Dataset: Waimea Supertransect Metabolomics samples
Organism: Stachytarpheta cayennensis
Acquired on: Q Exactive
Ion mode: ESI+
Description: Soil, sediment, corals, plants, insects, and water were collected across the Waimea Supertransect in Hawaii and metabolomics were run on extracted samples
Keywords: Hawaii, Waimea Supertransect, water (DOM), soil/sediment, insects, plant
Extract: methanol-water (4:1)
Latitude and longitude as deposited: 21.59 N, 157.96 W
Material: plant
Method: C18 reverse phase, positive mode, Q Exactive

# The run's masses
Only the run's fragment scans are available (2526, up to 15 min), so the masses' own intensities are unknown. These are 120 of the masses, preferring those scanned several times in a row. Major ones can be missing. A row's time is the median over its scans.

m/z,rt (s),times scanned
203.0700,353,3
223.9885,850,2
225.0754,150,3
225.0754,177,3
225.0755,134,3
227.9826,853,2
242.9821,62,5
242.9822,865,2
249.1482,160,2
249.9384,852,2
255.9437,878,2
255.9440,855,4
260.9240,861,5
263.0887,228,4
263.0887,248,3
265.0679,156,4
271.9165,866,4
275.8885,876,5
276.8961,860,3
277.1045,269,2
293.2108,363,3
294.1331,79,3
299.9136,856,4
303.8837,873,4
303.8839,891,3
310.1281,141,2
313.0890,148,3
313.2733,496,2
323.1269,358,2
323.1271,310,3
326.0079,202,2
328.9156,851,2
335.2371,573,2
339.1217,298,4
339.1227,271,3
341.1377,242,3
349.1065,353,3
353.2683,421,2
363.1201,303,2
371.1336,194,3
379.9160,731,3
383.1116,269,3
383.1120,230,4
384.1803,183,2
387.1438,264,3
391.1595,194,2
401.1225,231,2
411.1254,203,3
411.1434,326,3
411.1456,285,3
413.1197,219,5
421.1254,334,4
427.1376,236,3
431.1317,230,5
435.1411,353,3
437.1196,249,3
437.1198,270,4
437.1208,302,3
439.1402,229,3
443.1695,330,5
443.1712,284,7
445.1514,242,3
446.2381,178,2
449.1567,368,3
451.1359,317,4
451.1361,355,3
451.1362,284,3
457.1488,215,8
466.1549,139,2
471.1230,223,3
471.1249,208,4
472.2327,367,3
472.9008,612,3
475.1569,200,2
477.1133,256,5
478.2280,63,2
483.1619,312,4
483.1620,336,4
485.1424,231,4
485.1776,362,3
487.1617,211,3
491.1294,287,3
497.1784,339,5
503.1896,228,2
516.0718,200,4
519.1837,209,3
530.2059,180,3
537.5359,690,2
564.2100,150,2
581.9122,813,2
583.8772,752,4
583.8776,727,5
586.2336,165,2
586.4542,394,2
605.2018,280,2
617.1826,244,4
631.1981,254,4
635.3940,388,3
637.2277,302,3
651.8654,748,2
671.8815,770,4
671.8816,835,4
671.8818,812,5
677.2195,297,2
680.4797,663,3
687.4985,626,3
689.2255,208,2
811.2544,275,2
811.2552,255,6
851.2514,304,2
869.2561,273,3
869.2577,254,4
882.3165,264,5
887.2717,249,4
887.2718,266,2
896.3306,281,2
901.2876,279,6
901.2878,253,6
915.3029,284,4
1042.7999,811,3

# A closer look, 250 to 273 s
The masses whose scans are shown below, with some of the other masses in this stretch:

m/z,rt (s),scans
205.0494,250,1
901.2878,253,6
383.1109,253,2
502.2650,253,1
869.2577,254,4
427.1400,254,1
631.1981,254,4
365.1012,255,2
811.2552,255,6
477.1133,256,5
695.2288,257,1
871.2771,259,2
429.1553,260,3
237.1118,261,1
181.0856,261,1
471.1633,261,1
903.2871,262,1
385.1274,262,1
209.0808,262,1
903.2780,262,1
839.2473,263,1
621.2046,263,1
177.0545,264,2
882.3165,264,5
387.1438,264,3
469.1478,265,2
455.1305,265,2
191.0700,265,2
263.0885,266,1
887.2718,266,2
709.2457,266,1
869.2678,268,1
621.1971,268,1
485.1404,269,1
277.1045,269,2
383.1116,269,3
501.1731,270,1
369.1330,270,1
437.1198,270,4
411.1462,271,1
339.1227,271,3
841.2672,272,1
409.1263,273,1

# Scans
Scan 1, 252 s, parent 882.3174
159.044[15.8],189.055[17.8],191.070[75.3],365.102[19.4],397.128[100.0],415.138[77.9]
Tentative composition C44H52NO18+. Another ion of the same compound would help confirm this.
Peak formulas, by exact mass: 415.138 C22H23O8+ | 397.128 C22H21O7+ | 365.102 C21H17O6+ | 191.070 C11H11O3+ | 189.055 C11H9O3+ | 159.044 C10H7O2+

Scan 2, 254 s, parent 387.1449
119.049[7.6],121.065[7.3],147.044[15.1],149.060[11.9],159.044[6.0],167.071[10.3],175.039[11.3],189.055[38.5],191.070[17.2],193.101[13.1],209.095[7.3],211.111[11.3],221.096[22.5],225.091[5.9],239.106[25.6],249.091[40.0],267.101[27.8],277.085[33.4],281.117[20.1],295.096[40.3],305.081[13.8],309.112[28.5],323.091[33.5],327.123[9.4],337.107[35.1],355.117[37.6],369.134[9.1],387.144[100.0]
Tentative composition C21H23O7+.
Peak formulas, by exact mass: 387.144 precursor | 369.134 C21H21O6+ loss of H2O | 355.117 C20H19O6+ loss of CH4O | 337.107 C20H17O5+ | 327.123 C19H19O5+ loss of C2H4O2 | 323.091 C19H15O5+ | 309.112 C19H17O4+ loss of C2H6O3 | 305.081 C19H13O4+ | 295.096 C18H15O4+ loss of C3H8O3 | 281.117 C18H17O3+ | 277.085 C18H13O3+ | 267.101 C17H15O3+ | 249.091 C17H13O2+ | 239.106 C16H15O2+ | 225.091 C15H13O2+ | 221.096 C16H13O+ | 211.111 C15H15O+ | 193.101 C15H13+ | 191.070 C11H11O3+ | 189.055 C11H9O3+ | 175.039 C10H7O3+ | 167.071 C9H11O3+ | 159.044 C10H7O2+ | 149.060 C9H9O2+ | 147.044 C9H7O2+ | 121.065 C8H9O+ | 119.049 C8H7O+
Candidates for C21H22O7 [M+H]+, with the chance of each: C=C1C(=O)C23CC1(OC)CCC2C12C=CC(=O)C(C)(C(=O)O1)C2C3C(=O)OC, p=14% | something else, p=86%

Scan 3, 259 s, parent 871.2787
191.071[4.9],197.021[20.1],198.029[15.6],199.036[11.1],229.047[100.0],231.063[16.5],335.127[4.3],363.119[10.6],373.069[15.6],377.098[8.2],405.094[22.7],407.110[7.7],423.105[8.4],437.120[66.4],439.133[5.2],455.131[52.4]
Tentative composition C44H48NaO17+. Another ion of the same compound would help confirm this.
Peak formulas, by exact mass: 455.131 C22H24NaO9+ | 439.133 C31H19O3+ | 437.120 C22H22NaO8+ | 423.105 C21H20NaO8+ | 407.110 C21H20NaO7+ | 405.094 C21H18NaO7+ | 373.069 C20H14NaO6+ | 335.127 C19H20NaO4+ | 231.063 C11H12NaO4+ | 229.047 C11H10NaO4+ | 199.036 C10H8NaO3+ | 198.029 C10H7NaO3+• | 197.021 C10H6NaO3+ | 191.071 C11H11O3+

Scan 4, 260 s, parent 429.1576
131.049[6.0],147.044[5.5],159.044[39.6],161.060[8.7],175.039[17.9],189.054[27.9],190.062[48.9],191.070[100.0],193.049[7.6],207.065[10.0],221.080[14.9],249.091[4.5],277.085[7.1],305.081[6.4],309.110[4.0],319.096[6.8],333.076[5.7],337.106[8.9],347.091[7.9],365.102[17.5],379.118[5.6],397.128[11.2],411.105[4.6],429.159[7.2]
Likely calcium adduct ion: CaC16H34O8Cl+.

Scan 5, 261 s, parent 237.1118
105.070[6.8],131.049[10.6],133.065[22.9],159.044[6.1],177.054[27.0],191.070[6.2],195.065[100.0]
Likely formula C13H16O4 ([M+H]+, ion C13H17O4+).
Peak formulas, by exact mass: 195.065 C10H11O4+ loss of C3H6 | 191.070 C11H11O3+ loss of C2H6O | 177.054 C10H9O3+ loss of C3H8O | 159.044 C10H7O2+ | 133.065 C9H9O+ | 131.049 C9H7O+ | 105.070 C8H9+

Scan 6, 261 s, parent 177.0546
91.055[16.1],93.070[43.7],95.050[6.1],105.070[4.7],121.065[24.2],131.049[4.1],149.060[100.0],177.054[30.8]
Ion formula C10H9O3+; adduct and structure open.
Peak formulas, by exact mass: 177.054 precursor | 149.060 C9H9O2+ loss of CO | 131.049 C9H7O+ loss of CH2O2 | 121.065 C8H9O+ loss of C2O2 | 105.070 C8H9+ loss of C2O3 | 95.050 C6H7O+ loss of C4H2O2 | 93.070 C7H9+ loss of C3O3 | 91.055 C7H7+ loss of C3H2O3

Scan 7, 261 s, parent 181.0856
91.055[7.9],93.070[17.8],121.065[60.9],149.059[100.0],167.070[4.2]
Ion formula C10H13O3+; adduct and structure open.
Peak formulas, by exact mass: 167.070 C9H11O3+ loss of CH2 | 149.059 C9H9O2+ loss of CH4O | 121.065 C8H9O+ loss of C2H4O2 | 93.070 C7H9+ loss of C3H4O3 | 91.055 C7H7+ loss of C3H6O3

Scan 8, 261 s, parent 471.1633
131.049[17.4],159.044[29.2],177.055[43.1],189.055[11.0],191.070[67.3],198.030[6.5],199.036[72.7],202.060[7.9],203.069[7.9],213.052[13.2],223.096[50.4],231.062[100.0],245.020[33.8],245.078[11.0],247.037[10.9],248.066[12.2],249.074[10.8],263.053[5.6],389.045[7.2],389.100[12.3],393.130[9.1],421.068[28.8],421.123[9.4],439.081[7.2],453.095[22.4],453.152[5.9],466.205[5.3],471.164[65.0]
Candidate ion formulas, none certain: C24H24N4NaO5+ 0.11.

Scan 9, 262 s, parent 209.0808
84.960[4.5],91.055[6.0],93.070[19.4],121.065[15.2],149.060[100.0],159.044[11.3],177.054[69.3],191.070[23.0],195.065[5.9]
Ion formula C11H13O4+; adduct and structure open.
Peak formulas, by exact mass: 195.065 C10H11O4+ loss of CH2 | 191.070 C11H11O3+ loss of H2O | 177.054 C10H9O3+ loss of CH4O | 159.044 C10H7O2+ | 149.060 C9H9O2+ loss of C2H4O2 | 121.065 C8H9O+ loss of C3H4O3 | 93.070 C7H9+ | 91.055 C7H7+

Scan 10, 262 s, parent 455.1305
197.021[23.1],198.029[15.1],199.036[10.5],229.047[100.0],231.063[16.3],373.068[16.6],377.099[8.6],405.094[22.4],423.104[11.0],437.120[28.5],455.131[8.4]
Tentative composition C22H24NaO9+.
Peak formulas, by exact mass: 455.131 precursor | 437.120 C22H22NaO8+ loss of H2O | 377.099 C20H18NaO6+ loss of C2H6O3 | 231.063 C11H12NaO4+ | 229.047 C11H10NaO4+ | 199.036 C10H8NaO3+ | 198.029 C10H7NaO3+• | 197.021 C10H6NaO3+

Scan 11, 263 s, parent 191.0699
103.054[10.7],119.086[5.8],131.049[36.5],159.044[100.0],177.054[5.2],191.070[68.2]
Ion formula C11H11O3+; adduct and structure open.
Peak formulas, by exact mass: 191.070 precursor | 177.054 C10H9O3+ loss of CH2 | 159.044 C10H7O2+ loss of CH4O | 131.049 C9H7O+ loss of C2H4O2 | 119.086 C9H11+ loss of C2O3 | 103.054 C8H7+ loss of C3H4O3

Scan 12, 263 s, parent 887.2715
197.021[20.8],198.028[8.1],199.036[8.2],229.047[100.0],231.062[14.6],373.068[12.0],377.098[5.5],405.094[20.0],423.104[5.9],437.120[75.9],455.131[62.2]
Tentative composition C44H48NaO18+.
Peak formulas, by exact mass: 455.131 C22H24NaO9+ | 437.120 C22H22NaO8+ | 405.094 C21H18NaO7+ | 373.068 C20H14NaO6+ | 231.062 C11H12NaO4+ | 229.047 C11H10NaO4+ | 199.036 C10H8NaO3+ | 197.021 C10H6NaO3+

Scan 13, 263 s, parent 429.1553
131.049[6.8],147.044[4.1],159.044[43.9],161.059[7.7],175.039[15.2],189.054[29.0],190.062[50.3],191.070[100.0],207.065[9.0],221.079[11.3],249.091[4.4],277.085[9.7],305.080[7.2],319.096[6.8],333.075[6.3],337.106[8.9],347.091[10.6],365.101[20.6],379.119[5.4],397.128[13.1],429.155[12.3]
Likely calcium adduct ion: CaC16H34O8Cl+.

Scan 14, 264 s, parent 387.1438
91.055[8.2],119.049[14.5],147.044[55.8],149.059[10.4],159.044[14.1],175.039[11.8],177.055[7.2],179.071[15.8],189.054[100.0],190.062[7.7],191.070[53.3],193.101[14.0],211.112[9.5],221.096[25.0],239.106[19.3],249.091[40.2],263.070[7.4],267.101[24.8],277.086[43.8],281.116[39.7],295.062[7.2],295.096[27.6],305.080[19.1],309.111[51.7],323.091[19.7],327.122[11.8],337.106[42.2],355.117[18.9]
Tentative composition C21H23O7+.
Peak formulas, by exact mass: 337.106 C20H17O5+ | 327.122 C19H19O5+ loss of C2H4O2 | 323.091 C19H15O5+ | 277.086 C18H13O3+ | 267.101 C17H15O3+ | 249.091 C17H13O2+ | 239.106 C16H15O2+ | 221.096 C16H13O+ | 211.112 C15H15O+ | 193.101 C15H13+ | 191.070 C11H11O3+ | 189.054 C11H9O3+ | 179.071 C10H11O3+ | 177.055 C10H9O3+ | 175.039 C10H7O3+ | 159.044 C10H7O2+ | 149.059 C9H9O2+ | 147.044 C9H7O2+ | 119.049 C8H7O+ | 91.055 C7H7+
Candidates for C21H22O7 [M+H]+, with the chance of each: C=C1C(=O)C23CC1(OC)CCC2C12C=CC(=O)C(C)(C(=O)O1)C2C3C(=O)OC, p=14% | something else, p=86%

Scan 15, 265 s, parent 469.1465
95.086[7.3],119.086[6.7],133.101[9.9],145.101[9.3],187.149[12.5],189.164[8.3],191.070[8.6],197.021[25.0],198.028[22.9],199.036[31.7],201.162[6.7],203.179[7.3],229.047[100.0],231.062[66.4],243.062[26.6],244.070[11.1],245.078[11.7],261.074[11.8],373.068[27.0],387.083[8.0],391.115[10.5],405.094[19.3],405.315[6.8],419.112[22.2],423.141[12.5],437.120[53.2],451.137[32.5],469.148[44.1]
Tentative composition C23H26NaO9+. Another ion of the same compound would help confirm this.
Peak formulas, by exact mass: 469.148 precursor | 451.137 C23H24NaO8+ loss of H2O | 437.120 C22H22NaO8+ loss of CH4O | 423.141 C22H24NaO7+ loss of CH2O2 | 391.115 C21H20NaO6+ loss of C2H6O3 | 261.074 C12H14NaO5+ | 245.078 C12H14NaO4+ | 244.070 C12H13NaO4+• | 243.062 C12H12NaO4+ | 231.062 C11H12NaO4+ | 229.047 C11H10NaO4+ | 203.179 C15H23+ | 199.036 C10H8NaO3+ | 198.028 C10H7NaO3+• | 197.021 C10H6NaO3+ | 191.070 C11H11O3+ | 189.164 C14H21+ | 187.149 C14H19+ | 145.101 C11H13+ | 133.101 C10H13+ | 119.086 C9H11+ | 95.086 C7H11+

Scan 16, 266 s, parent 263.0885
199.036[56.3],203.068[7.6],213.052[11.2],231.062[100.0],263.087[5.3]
Tentative composition C12H16NaO5+. Another ion of the same compound would help confirm this.
Peak formulas, by exact mass: 263.087 precursor | 231.062 C11H12NaO4+ loss of CH4O | 203.068 C10H12NaO3+ loss of C2H4O2

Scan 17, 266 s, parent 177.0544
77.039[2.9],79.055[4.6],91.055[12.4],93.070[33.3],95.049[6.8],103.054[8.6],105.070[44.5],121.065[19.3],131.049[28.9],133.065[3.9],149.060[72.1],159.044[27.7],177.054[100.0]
Ion formula C10H9O3+; adduct and structure open.
Peak formulas, by exact mass: 177.054 precursor | 159.044 C10H7O2+ loss of H2O | 149.060 C9H9O2+ loss of CO | 133.065 C9H9O+ loss of CO2 | 131.049 C9H7O+ loss of CH2O2 | 121.065 C8H9O+ loss of C2O2 | 105.070 C8H9+ loss of C2O3 | 103.054 C8H7+ loss of C2H2O3 | 95.049 C6H7O+ loss of C4H2O2 | 93.070 C7H9+ loss of C3O3 | 91.055 C7H7+ loss of C3H2O3 | 79.055 C6H7+ loss of C4H2O3 | 77.039 C6H5+

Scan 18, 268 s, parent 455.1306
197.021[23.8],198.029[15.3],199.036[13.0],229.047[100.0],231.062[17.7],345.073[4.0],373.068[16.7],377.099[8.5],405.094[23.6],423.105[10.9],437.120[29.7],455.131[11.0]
Tentative composition C22H24NaO9+.
Peak formulas, by exact mass: 455.131 precursor | 437.120 C22H22NaO8+ loss of H2O | 423.105 C21H20NaO8+ loss of CH4O | 377.099 C20H18NaO6+ loss of C2H6O3 | 231.062 C11H12NaO4+ | 229.047 C11H10NaO4+ | 199.036 C10H8NaO3+ | 198.029 C10H7NaO3+• | 197.021 C10H6NaO3+

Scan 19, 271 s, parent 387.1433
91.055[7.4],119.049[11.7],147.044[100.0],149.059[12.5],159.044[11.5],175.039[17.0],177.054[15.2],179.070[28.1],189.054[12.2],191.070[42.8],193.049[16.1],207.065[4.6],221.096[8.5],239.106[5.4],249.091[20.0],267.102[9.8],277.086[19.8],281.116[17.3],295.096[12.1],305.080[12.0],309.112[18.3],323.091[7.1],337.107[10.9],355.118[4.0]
Tentative composition C21H23O7+.
Peak formulas, by exact mass: 355.118 C20H19O6+ loss of CH4O | 337.107 C20H17O5+ | 309.112 C19H17O4+ loss of C2H6O3 | 295.096 C18H15O4+ loss of C3H8O3 | 277.086 C18H13O3+ | 267.102 C17H15O3+ | 249.091 C17H13O2+ | 221.096 C16H13O+ | 207.065 C11H11O4+ | 193.049 C10H9O4+ | 191.070 C11H11O3+ | 189.054 C11H9O3+ | 179.070 C10H11O3+ | 177.054 C10H9O3+ | 175.039 C10H7O3+ | 159.044 C10H7O2+ | 149.059 C9H9O2+ | 147.044 C9H7O2+ | 119.049 C8H7O+ | 91.055 C7H7+

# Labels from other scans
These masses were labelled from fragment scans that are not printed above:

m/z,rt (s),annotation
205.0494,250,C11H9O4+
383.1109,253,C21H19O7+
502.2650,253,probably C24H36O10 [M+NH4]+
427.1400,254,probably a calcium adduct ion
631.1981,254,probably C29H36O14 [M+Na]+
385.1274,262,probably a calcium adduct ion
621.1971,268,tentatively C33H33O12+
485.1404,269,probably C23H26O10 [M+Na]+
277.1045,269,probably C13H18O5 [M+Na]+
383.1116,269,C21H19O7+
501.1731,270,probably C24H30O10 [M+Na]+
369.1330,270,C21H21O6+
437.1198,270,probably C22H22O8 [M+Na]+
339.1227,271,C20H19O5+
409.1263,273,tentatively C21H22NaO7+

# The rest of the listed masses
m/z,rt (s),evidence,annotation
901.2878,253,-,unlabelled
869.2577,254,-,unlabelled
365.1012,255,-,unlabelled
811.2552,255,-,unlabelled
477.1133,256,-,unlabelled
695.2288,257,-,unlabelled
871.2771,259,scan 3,tentatively C44H48NaO17+
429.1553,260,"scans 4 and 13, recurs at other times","probably a calcium adduct ion (perhaps background, or a peak's tail)"
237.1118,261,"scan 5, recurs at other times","probably C13H16O4 [M+H]+ (perhaps background, or a peak's tail)"
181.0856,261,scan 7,C10H13O3+
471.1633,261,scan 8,unlabelled
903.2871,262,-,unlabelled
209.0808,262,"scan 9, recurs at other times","C11H13O4+ (perhaps background, or a peak's tail)"
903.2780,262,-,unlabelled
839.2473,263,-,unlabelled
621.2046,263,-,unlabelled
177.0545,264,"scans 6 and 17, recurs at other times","C10H9O3+ (perhaps background, or a peak's tail)"
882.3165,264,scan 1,tentatively C44H52NO18+
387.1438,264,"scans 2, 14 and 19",tentatively C21H23O7+
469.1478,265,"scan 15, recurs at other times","tentatively C23H26NaO9+ (perhaps background, or a peak's tail)"
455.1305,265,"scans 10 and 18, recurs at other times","tentatively C22H24NaO9+ (perhaps background, or a peak's tail)"
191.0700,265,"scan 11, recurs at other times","C11H11O3+ (perhaps background, or a peak's tail)"
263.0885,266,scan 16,tentatively C12H16NaO5+
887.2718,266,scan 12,tentatively C44H48NaO18+
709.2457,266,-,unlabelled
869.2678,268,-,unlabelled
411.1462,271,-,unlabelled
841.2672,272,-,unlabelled